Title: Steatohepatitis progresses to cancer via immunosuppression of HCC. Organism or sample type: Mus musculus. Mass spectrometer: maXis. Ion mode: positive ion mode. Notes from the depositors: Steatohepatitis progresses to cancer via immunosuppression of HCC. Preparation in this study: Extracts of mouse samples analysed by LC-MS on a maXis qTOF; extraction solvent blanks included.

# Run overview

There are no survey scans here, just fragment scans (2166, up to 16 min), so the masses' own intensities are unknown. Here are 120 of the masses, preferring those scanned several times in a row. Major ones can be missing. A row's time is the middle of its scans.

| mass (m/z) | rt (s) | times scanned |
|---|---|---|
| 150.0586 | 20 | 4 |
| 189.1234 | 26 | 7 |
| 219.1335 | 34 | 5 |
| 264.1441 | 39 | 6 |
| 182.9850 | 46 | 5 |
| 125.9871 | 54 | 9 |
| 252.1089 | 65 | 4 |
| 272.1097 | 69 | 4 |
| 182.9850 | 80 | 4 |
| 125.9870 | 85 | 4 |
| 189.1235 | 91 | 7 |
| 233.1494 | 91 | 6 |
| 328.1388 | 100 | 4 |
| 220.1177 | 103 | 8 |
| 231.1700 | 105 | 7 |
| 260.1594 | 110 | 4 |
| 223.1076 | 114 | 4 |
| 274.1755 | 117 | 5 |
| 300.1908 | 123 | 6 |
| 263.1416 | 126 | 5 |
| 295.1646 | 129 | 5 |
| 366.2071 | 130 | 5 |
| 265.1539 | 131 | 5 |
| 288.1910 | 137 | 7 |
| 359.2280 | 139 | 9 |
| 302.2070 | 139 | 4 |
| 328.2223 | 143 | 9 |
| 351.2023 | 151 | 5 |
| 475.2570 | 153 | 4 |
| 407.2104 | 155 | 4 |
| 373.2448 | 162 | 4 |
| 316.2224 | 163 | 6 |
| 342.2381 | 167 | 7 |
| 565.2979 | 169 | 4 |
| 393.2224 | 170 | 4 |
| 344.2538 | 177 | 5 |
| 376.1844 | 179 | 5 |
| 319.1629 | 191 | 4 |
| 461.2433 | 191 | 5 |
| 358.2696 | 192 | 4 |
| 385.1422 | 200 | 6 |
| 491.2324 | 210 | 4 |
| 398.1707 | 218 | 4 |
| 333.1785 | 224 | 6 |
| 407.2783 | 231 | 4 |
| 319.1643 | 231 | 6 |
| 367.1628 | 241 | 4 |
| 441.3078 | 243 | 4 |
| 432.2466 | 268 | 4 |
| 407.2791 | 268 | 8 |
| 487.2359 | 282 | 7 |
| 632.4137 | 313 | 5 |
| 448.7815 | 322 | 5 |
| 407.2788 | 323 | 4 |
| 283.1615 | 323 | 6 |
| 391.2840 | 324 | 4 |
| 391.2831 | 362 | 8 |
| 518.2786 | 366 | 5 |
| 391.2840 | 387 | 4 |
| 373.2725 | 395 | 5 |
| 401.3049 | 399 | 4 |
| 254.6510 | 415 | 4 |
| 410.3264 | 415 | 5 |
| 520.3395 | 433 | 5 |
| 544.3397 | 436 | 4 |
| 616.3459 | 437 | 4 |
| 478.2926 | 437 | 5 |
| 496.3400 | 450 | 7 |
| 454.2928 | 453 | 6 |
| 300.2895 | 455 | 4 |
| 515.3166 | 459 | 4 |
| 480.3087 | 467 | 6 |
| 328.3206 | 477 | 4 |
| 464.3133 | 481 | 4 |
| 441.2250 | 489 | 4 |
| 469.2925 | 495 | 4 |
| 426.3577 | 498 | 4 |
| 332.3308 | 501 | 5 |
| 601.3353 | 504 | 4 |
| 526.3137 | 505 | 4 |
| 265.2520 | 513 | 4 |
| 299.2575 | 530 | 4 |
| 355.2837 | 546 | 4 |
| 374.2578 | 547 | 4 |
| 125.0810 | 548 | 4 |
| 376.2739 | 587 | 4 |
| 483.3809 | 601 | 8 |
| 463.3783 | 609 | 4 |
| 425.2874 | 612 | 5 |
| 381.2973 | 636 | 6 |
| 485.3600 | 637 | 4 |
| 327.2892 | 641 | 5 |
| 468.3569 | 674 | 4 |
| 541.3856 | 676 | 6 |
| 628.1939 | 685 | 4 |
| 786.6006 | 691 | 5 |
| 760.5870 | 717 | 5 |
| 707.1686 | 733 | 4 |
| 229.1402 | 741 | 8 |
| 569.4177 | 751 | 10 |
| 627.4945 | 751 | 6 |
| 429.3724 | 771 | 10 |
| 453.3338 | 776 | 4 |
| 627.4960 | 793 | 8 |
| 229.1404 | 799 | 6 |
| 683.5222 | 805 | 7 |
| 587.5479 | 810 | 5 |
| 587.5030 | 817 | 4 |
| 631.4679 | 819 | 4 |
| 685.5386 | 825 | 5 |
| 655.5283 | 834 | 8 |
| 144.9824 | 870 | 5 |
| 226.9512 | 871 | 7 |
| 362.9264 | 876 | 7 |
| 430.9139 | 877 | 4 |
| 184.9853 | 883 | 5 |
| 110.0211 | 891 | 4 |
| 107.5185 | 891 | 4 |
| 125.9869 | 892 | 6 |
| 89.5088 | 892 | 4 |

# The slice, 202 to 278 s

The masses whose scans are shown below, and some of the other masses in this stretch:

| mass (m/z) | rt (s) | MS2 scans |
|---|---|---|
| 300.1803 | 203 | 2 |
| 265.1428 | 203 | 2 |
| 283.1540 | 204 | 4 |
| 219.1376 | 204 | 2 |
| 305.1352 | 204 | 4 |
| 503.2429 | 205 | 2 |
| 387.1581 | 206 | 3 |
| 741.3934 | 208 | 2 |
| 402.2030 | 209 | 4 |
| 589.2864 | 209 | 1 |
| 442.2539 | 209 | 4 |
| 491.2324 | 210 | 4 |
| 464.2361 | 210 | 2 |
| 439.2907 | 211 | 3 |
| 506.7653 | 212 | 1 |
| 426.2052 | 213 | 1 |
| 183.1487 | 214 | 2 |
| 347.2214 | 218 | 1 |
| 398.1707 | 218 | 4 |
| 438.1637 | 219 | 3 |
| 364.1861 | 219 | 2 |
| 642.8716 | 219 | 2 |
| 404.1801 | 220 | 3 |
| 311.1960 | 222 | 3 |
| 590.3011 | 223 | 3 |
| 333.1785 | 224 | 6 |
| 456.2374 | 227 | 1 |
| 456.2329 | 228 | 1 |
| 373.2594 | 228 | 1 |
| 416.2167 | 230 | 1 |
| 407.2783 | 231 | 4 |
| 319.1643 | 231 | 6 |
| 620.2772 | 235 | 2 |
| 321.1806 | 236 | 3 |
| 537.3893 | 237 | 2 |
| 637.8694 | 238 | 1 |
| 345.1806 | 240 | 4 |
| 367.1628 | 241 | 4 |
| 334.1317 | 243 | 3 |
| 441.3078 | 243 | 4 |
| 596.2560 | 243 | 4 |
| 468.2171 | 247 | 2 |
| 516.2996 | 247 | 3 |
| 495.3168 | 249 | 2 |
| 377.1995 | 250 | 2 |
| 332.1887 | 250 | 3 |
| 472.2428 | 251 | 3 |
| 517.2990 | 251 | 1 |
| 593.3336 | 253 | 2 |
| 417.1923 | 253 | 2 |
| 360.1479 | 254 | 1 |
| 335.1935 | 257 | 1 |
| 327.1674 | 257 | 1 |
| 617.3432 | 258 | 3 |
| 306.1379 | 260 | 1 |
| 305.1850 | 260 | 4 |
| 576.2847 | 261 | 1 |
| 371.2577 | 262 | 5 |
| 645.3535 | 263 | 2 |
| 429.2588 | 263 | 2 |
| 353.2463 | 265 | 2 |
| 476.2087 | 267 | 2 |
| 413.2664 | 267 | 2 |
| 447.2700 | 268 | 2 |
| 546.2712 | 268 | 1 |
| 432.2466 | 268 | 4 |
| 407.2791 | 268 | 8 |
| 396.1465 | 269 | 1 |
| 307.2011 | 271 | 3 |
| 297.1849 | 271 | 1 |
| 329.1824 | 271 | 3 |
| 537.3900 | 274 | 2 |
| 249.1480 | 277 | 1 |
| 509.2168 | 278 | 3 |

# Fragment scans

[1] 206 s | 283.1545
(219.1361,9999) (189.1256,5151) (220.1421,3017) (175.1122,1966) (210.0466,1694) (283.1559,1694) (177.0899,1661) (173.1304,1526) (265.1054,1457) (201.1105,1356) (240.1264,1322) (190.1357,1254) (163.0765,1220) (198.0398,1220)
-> The ion is C15H23O5+. A better scan would help confirm this.

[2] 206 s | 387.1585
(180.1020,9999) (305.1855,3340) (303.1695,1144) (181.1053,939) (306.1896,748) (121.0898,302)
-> Tentative formulas, best first: C17H27N2O6S+ 0.10.

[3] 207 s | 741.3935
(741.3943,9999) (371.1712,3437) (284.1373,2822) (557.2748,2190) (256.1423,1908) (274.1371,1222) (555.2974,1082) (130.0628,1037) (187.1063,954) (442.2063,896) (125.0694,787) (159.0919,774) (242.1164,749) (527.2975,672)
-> C36H53N8O9+; most likely C36H52N8O9 as [M+H]+. No structure assigned. Likely class: Polypeptides. A better scan would help confirm this.
Peak formulas, by exact mass: 159.0919 C10H11N2+; 274.1371 C6H20N5O7+; 741.3943 C36H53N8O9+ (precursor)

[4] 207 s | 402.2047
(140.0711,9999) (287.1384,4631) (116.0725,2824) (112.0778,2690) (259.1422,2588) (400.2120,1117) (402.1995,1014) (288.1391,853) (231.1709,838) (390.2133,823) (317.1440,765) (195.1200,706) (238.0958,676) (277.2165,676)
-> C21H28N3O5+; most likely C21H27N3O5 as [M+H]+. No structure assigned. Likely class: Polypeptides.
Candidates for C21H27N3O5 [M+H]+, with the chance of each: CC(=O)N1CCCC1C(=O)NC(Cc1ccccc1)C(=O)N1CCCC1C(=O)O (in silico) (23%); something else (77%)
Peak formulas, by exact mass: 140.0711 C7H10NO2+; 231.1709 C11H23N2O3+; 287.1384 C16H19N2O3+; 402.1995 C21H28N3O5+ (precursor)

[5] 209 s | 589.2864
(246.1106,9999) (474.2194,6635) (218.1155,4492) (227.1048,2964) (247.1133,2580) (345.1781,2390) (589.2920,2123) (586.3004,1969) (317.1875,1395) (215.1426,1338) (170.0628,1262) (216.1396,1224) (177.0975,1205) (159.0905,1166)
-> C29H41N4O9+; most likely C29H40N4O9 as [M+H]+. No structure assigned. A better scan would help confirm this.
Peak formulas, by exact mass: 177.0975 C5H13N4O3+; 215.1426 C15H19O+; 227.1048 C13H13N3O+•; 317.1875 C18H25N2O3+; 589.2920 C29H41N4O9+ (precursor)

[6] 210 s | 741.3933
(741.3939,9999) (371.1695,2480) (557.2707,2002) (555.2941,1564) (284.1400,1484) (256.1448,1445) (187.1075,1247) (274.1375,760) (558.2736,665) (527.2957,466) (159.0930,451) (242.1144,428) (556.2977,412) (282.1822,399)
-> C36H53N8O9+; most likely C36H52N8O9 as [M+H]+. No structure assigned. Likely class: Polypeptides.
Candidates for C36H52N8O9 [M+H]+, with the chance of each: CCC(C)C(NC(=O)C(C)N)C(=O)N1CCCC1C(=O)NC(Cc1c[nH]c2ccccc12)C(=O)NC(CO)C(=O)N1CCCC1C(=O)NC(C)C(=O)O (in silico) (12%); something else (88%)
Peak formulas, by exact mass: 187.1075 C8H15N2O3+; 256.1448 C15H18N3O+; 274.1375 C9H18N6O4+•; 282.1822 C14H24N3O3+; 284.1400 C16H18N3O2+; 741.3939 C36H53N8O9+ (precursor)

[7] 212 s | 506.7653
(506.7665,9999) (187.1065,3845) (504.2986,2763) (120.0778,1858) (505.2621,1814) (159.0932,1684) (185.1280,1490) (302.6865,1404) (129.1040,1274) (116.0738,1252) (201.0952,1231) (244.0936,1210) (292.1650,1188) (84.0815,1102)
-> Low-mass fragments fit 84.0815 C5H10N+. Commonly read as 84.0815 (lysine or pipecolate immonium), though other structures fit.

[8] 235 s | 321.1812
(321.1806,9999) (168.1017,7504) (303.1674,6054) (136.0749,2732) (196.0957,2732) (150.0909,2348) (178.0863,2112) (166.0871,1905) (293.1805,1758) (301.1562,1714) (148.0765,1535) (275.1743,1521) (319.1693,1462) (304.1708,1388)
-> The ion is C17H25N2O4+. A better scan would help confirm this.

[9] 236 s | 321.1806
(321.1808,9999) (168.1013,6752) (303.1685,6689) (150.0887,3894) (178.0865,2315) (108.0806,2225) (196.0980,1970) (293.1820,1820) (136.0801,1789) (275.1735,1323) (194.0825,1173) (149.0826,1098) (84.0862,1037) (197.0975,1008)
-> Tentative composition C17H25N2O4+. A better scan would help confirm this.

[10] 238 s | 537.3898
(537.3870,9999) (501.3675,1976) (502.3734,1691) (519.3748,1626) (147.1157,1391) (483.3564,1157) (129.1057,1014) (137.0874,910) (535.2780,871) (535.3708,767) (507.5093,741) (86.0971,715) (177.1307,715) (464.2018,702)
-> Tentative composition C30H53N2O6+.

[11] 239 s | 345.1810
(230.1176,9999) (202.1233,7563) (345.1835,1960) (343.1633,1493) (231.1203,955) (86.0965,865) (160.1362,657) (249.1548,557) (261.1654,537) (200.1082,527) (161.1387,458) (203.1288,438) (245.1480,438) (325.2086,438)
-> C19H25N2O4+; most likely C19H24N2O4 as [M+H]+. No structure assigned. A better scan would help confirm this.
Peak formulas, by exact mass: 86.0965 C5H12N+; 202.1233 C13H16NO+; 230.1176 C14H16NO2+; 345.1835 C19H25N2O4+ (precursor)

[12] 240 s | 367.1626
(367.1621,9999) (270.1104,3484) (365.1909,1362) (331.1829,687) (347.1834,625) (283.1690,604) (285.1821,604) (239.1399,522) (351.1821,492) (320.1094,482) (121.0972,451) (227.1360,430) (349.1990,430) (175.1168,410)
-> Elutes with scan 11, and together they fit one molecule, C19H24N2O4, as [M+H]+ there and [M+Na]+ here. That would make the ion C19H24N2NaO4+.

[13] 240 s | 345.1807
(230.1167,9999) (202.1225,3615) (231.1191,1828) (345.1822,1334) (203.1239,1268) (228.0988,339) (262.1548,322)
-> C19H25N2O4+; most likely C19H24N2O4 as [M+H]+. No structure assigned. A better scan would help confirm this.
Peak formulas, by exact mass: 202.1225 C13H16NO+; 230.1167 C14H16NO2+; 345.1822 C19H25N2O4+ (precursor)

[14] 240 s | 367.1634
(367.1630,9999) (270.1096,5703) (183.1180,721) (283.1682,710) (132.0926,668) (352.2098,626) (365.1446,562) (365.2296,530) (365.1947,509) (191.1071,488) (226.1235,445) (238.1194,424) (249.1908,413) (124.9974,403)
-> Elutes with scan 11, and together they fit one molecule, C19H24N2O4, as [M+H]+ there and [M+Na]+ here. The ion is then C19H24N2NaO4+.
Peak formulas, by exact mass: 124.9974 C4HN2O3+; 132.0926 C10H12+•; 191.1071 C12H15O2+; 226.1235 C15H16NO+; 238.1194 C14H17NNaO+; 270.1096 C14H17NNaO3+ (C5H7NO lost); 367.1630 C19H24N2NaO4+ (precursor)

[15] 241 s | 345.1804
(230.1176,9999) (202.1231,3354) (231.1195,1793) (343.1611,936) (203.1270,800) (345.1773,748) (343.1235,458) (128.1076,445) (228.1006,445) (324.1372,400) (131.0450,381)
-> C19H25N2O4+; most likely C19H24N2O4 as [M+H]+. No structure assigned. A better scan would help confirm this.
Peak formulas, by exact mass: 128.1076 C7H14NO+; 202.1231 C13H16NO+; 230.1176 C14H16NO2+; 345.1773 C19H25N2O4+ (precursor)

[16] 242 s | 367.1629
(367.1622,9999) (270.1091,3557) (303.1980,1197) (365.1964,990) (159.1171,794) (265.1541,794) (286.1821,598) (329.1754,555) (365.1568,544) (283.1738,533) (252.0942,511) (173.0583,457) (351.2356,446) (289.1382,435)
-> Appears at about the same time as scan 11, and the two masses fit one molecule, C19H24N2O4, as [M+H]+ there and [M+Na]+ here. So this ion is probably C19H24N2NaO4+.

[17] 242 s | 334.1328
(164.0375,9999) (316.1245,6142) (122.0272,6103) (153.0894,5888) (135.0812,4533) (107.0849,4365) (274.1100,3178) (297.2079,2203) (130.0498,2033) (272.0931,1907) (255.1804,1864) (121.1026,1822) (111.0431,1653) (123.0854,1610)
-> Low-mass fragments fit 135.0812 C9H11O+, 130.0498 C5H8NO3+, 107.0849 C8H11+.

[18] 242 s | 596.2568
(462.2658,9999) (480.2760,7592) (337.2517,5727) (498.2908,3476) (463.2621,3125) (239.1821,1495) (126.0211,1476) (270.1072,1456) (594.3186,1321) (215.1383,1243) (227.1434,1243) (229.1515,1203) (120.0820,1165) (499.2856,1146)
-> The ion is C26H46NO10S2+. Likely class: Steroids and steroid derivatives.
Candidates for C26H45NO10S2 [M+H]+, with the chance of each: 3-Sulfocholyltaurine, CC(CCC(=O)NCCS(=O)(=O)O)C1CCC2C3C(O)CC4CC(OS(=O)(=O)O)CCC4(C)C3CC(O)C12C (19%); something else (81%)
Peak formulas, by exact mass: 126.0211 C2H8NO3S+; 227.1434 C16H19O+; 239.1821 C15H27S+; 270.1072 C17H18OS+•; 337.2517 C24H33O+; 498.2908 C26H44NO6S+ (H2O4S lost)

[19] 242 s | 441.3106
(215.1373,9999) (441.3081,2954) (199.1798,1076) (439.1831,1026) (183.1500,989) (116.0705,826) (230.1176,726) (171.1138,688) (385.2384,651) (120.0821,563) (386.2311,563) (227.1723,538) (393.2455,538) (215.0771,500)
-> Tentative composition C27H41N2O3+.

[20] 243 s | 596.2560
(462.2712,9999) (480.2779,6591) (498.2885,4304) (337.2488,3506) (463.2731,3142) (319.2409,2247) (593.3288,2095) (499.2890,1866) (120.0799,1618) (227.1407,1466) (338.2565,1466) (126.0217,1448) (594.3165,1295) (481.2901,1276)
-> C26H46NO10S2+; most likely C26H45NO10S2 as [M+H]+. No structure assigned. Likely class: Steroids and steroid derivatives.
Candidates for C26H45NO10S2 [M+H]+, with the chance of each: 3-Sulfocholyltaurine, CC(CCC(=O)NCCS(=O)(=O)O)C1CCC2C3C(O)CC4CC(OS(=O)(=O)O)CCC4(C)C3CC(O)C12C (20%); CC(CCC(=O)NCCS(=O)(=O)O)C1CCC2C3C(OS(=O)(=O)O)CC4CC(O)CCC4(C)C3CC(O)C12C (7%); CC(CCC(=O)NCCS(=O)(=O)O)C1CCC2C3C(OS(=O)(=O)O)C(O)C4CC(O)CCC4(C)C3CCC12C (4%); something else (69%)
Peak formulas, by exact mass: 120.0799 C8H10N+; 126.0217 C2H8NO3S+; 319.2409 C24H31+; 498.2885 C26H44NO6S+ (H2O4S lost)

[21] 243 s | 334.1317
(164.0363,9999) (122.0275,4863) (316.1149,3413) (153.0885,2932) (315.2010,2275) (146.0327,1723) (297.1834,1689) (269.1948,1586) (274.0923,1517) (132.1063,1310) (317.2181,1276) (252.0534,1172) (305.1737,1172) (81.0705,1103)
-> Low-mass fragments fit 81.0705 C6H9+.

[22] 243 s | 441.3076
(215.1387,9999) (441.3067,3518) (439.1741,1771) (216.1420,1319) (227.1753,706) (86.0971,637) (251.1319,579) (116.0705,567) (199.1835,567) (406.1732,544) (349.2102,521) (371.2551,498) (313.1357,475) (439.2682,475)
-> Tentative composition C22H41N4O5+.
Peak formulas, by exact mass: 86.0971 C5H12N+; 116.0705 C5H10NO2+; 215.1387 C10H19N2O3+; 227.1753 C12H23N2O2+; 371.2551 C19H35N2O5+ (C3H6N2 lost); 441.3067 C22H41N4O5+ (precursor)

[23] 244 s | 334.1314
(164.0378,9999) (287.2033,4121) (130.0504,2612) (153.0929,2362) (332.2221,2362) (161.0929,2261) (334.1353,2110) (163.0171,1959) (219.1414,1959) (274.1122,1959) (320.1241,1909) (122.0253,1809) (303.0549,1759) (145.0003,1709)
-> Low-mass fragments fit 130.0504 C5H8NO3+.

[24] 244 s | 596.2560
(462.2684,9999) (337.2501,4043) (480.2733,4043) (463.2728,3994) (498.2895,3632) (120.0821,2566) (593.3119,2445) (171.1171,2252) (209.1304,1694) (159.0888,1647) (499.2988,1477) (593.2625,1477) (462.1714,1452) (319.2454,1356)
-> C26H46NO10S2+; most likely C26H45NO10S2 as [M+H]+. No structure assigned. Likely class: Steroids and steroid derivatives.
Candidates for C26H45NO10S2 [M+H]+, with the chance of each: 3-Sulfocholyltaurine, CC(CCC(=O)NCCS(=O)(=O)O)C1CCC2C3C(O)CC4CC(OS(=O)(=O)O)CCC4(C)C3CC(O)C12C (19%); CC(CCC(=O)NCCS(=O)(=O)O)C1CCC2C3C(OS(=O)(=O)O)CC4CC(O)CCC4(C)C3CC(O)C12C (8%); CC(CCC(=O)NCCS(=O)(=O)O)C1CCC2C3C(OS(=O)(=O)O)C(O)C4CC(O)CCC4(C)C3CCC12C (3%); something else (70%)
Peak formulas, by exact mass: 171.1171 C13H15+; 319.2454 C21H35S+; 498.2895 C26H44NO6S+ (H2O4S lost); 499.2988 C26H45NO6S+•

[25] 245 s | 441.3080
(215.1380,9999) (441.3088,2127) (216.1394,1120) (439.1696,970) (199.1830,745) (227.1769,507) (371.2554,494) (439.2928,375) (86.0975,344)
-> C22H41N4O5+; most likely C22H40N4O5 as [M+H]+. No structure assigned. Likely class: Polypeptides.
Candidates for C22H40N4O5 [M+H]+, with the chance of each: CC(C)CC(N)C(=O)NC(CC(C)C)C(=O)N1CCCC1C(=O)NC(C(=O)O)C(C)C (in silico) (5%); CCC(C)C(NC(=O)C(N)CC(C)C)C(=O)N1CCCC1C(=O)NC(C(=O)O)C(C)C (in silico) (3%); CCC(C)C(N)C(=O)NC(CC(C)C)C(=O)N1CCCC1C(=O)NC(C(=O)O)C(C)C (in silico) (3%); something else (89%)
Peak formulas, by exact mass: 215.1380 C10H19N2O3+; 371.2554 C19H35N2O5+ (C3H6N2 lost); 441.3088 C22H41N4O5+ (precursor)

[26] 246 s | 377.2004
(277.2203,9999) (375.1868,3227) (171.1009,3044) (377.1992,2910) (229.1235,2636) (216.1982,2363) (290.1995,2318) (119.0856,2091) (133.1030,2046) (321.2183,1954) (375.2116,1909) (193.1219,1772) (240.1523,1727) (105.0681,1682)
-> Low-mass fragments fit 119.0856 C9H11+.

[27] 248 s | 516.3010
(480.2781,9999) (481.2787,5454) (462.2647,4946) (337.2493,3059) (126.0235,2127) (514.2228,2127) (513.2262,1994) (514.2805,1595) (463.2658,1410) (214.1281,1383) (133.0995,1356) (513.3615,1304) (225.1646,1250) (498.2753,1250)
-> The ion is C26H46NO7S+. A better scan would help confirm this.

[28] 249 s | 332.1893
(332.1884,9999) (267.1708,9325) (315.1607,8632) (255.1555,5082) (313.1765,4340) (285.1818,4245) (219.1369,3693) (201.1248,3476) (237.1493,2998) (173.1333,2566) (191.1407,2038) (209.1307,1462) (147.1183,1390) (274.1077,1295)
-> Tentative composition C16H30NO4S+. A better scan would help confirm this.

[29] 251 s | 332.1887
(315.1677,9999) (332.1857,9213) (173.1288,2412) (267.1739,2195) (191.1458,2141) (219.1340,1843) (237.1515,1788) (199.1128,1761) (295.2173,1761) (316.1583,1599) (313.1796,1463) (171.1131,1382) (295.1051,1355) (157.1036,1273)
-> Unassigned.

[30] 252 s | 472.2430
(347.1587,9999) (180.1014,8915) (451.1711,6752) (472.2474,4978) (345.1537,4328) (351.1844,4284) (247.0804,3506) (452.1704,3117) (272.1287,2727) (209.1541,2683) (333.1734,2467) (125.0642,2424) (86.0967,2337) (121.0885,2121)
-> Low-mass fragments fit 86.0967 C5H12N+. Commonly read as 86.0967 (leucine or isoleucine immonium), though other structures fit.

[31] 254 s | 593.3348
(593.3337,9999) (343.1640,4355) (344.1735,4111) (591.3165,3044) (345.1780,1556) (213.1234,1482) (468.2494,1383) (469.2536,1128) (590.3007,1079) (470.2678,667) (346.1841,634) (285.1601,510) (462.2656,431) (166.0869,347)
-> C33H45N4O6+; most likely C33H44N4O6 as [M+H]+. No structure assigned. Likely class: Tetrapyrroles and derivatives.
Candidates for C33H44N4O6 [M+H]+, with the chance of each: CCC1=C(C)C(=O)NC1CC1=NC(=Cc2[nH]c(CC3NC(=O)C(CC)C3C)c(C)c2CCC(=O)O)C(CCC(=O)O)=C1C (in silico) (12%); CCC=C(C)C(Cc1[nH]c(C=C2N=C(CC3NC(=O)C(C)=C3CC)C(C)=C2CCC(=O)O)c(CCC(=O)O)c1C)NC=O (4%); something else (84%)
Peak formulas, by exact mass: 166.0869 C9H12NO2+; 213.1234 C10H17N2O3+; 285.1601 C17H21N2O2+; 343.1640 C19H23N2O4+; 344.1735 C19H24N2O4+•; 462.2656 C29H36NO4+; 468.2494 C26H34N3O5+; 470.2678 C31H36NO3+; 593.3337 C33H45N4O6+ (precursor)

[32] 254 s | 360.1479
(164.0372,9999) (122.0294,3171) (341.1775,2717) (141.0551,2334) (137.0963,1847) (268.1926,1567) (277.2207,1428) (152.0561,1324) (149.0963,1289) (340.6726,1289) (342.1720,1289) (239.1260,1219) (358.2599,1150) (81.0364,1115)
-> Low-mass fragments fit 149.0963 C10H13O+, 141.0551 C7H9O3+, 137.0963 C9H13O+.

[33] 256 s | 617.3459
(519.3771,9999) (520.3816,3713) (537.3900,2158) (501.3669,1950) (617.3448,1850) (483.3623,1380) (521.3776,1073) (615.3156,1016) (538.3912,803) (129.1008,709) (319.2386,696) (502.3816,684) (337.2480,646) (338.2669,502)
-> C30H53N2O9S+; most likely C30H52N2O9S as [M+H]+. No structure assigned.

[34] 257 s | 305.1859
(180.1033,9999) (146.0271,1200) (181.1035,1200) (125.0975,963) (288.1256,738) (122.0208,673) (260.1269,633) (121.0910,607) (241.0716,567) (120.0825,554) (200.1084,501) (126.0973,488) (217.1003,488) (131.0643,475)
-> Tentative composition C17H25N2O3+.

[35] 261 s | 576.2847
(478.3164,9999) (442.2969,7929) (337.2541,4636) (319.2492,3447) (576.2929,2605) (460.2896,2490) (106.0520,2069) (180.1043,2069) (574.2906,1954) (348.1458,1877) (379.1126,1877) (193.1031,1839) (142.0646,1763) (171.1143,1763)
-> Low-mass fragments fit 142.0646 C10H8N+.

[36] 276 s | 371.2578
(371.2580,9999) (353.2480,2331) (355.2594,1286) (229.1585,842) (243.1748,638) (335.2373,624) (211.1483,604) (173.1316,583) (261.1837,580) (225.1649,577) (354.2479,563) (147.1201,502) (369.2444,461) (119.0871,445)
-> The ion is C24H35O3+.
Peak formulas, by exact mass: 173.1316 C13H17+; 211.1483 C16H19+; 225.1649 C17H21+; 229.1585 C16H21O+; 243.1748 C17H23O+; 261.1837 C17H25O2+; 335.2373 C24H31O+ (2 H2O lost); 353.2480 C24H33O2+ (H2O lost); 371.2580 C24H35O3+ (precursor)

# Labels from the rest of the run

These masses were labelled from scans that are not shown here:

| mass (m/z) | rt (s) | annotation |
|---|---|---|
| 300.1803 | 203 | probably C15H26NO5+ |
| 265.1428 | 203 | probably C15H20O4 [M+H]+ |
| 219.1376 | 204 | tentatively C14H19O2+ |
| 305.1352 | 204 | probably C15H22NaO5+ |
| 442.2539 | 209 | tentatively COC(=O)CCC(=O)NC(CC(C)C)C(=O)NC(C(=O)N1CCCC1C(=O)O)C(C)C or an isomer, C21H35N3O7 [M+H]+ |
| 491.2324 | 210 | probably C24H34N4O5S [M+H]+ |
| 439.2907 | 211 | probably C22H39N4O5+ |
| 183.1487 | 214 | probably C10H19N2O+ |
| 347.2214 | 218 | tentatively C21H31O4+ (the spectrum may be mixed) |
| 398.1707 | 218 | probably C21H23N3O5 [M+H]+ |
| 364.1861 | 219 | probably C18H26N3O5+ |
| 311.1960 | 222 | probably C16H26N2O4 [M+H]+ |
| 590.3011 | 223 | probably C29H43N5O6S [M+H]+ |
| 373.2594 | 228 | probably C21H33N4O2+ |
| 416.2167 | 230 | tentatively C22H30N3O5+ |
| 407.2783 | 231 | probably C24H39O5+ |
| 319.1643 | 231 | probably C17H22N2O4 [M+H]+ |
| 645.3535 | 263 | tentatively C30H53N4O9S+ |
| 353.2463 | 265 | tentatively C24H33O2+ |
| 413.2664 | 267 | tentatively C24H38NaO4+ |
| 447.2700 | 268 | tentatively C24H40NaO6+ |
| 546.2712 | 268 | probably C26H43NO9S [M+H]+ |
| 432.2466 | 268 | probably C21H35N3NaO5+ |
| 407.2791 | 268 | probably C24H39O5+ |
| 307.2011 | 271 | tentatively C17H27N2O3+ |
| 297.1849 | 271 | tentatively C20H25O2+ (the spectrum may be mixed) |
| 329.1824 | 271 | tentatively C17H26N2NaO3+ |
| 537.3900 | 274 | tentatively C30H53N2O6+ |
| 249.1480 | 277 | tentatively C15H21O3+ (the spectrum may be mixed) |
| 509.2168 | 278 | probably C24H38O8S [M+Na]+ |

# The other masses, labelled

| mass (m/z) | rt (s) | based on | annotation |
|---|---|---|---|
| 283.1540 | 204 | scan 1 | probably C15H23O5+ |
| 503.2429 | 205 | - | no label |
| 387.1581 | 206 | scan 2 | no label |
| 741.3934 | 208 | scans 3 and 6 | probably C36H52N8O9 [M+H]+ |
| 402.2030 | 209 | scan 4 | probably C21H27N3O5 [M+H]+ |
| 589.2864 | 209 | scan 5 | probably C29H40N4O9 [M+H]+ |
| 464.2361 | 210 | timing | probably [M+Na]+ of the molecule that gives 442.2539 (C21H35N3O7) |
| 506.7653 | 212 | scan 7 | no label |
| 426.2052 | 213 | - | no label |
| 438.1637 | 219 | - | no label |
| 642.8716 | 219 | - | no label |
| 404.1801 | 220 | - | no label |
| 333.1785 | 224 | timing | probably [M+Na]+ of the molecule that gives 311.1960 (C16H26N2O4) |
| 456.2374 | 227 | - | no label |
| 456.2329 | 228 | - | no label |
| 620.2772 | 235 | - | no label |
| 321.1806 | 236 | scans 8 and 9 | probably C17H25N2O4+ |
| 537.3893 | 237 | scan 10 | tentatively C30H53N2O6+ |
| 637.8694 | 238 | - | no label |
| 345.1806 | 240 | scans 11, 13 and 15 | probably C19H24N2O4 [M+H]+ |
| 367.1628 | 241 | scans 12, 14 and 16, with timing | probably [M+Na]+ of the molecule that gives 345.1806 (C19H24N2O4) |
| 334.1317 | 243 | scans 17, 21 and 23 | no label |
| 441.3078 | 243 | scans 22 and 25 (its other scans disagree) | probably C22H40N4O5 [M+H]+ |
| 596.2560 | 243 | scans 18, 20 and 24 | probably C26H45NO10S2 [M+H]+ |
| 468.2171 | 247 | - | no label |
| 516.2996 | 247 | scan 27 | probably C26H46NO7S+ |
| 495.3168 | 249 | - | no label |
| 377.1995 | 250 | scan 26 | no label |
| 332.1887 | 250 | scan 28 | tentatively C16H30NO4S+ |
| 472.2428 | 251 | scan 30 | no label |
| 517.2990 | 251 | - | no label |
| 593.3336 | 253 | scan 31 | probably C33H44N4O6 [M+H]+ |
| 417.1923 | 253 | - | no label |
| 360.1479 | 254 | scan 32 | no label |
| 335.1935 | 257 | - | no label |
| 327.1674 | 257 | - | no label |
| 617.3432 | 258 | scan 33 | probably C30H52N2O9S [M+H]+ |
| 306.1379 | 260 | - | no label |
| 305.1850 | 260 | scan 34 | tentatively C17H25N2O3+ |
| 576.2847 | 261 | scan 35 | no label |
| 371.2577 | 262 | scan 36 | C24H35O3+ |
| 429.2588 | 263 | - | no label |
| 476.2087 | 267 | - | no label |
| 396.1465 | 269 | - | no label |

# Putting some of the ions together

- At 209 s, 2 masses probably come from one molecule, tentatively COC(=O)CCC(=O)NC(CC(C)C)C(=O)NC(C(=O)N1CCCC1C(=O)O)C(C)C or an isomer (C21H35N3O7): 442.2539 [M+H]+ and 464.2361 [M+Na]+.
- At 222 s, 2 masses probably come from one molecule, C16H26N2O4: 311.1960 [M+H]+ and 333.1785 [M+Na]+.
- At 240 s, 2 masses probably come from one molecule, C19H24N2O4: 345.1806 [M+H]+ and 367.1628 [M+Na]+.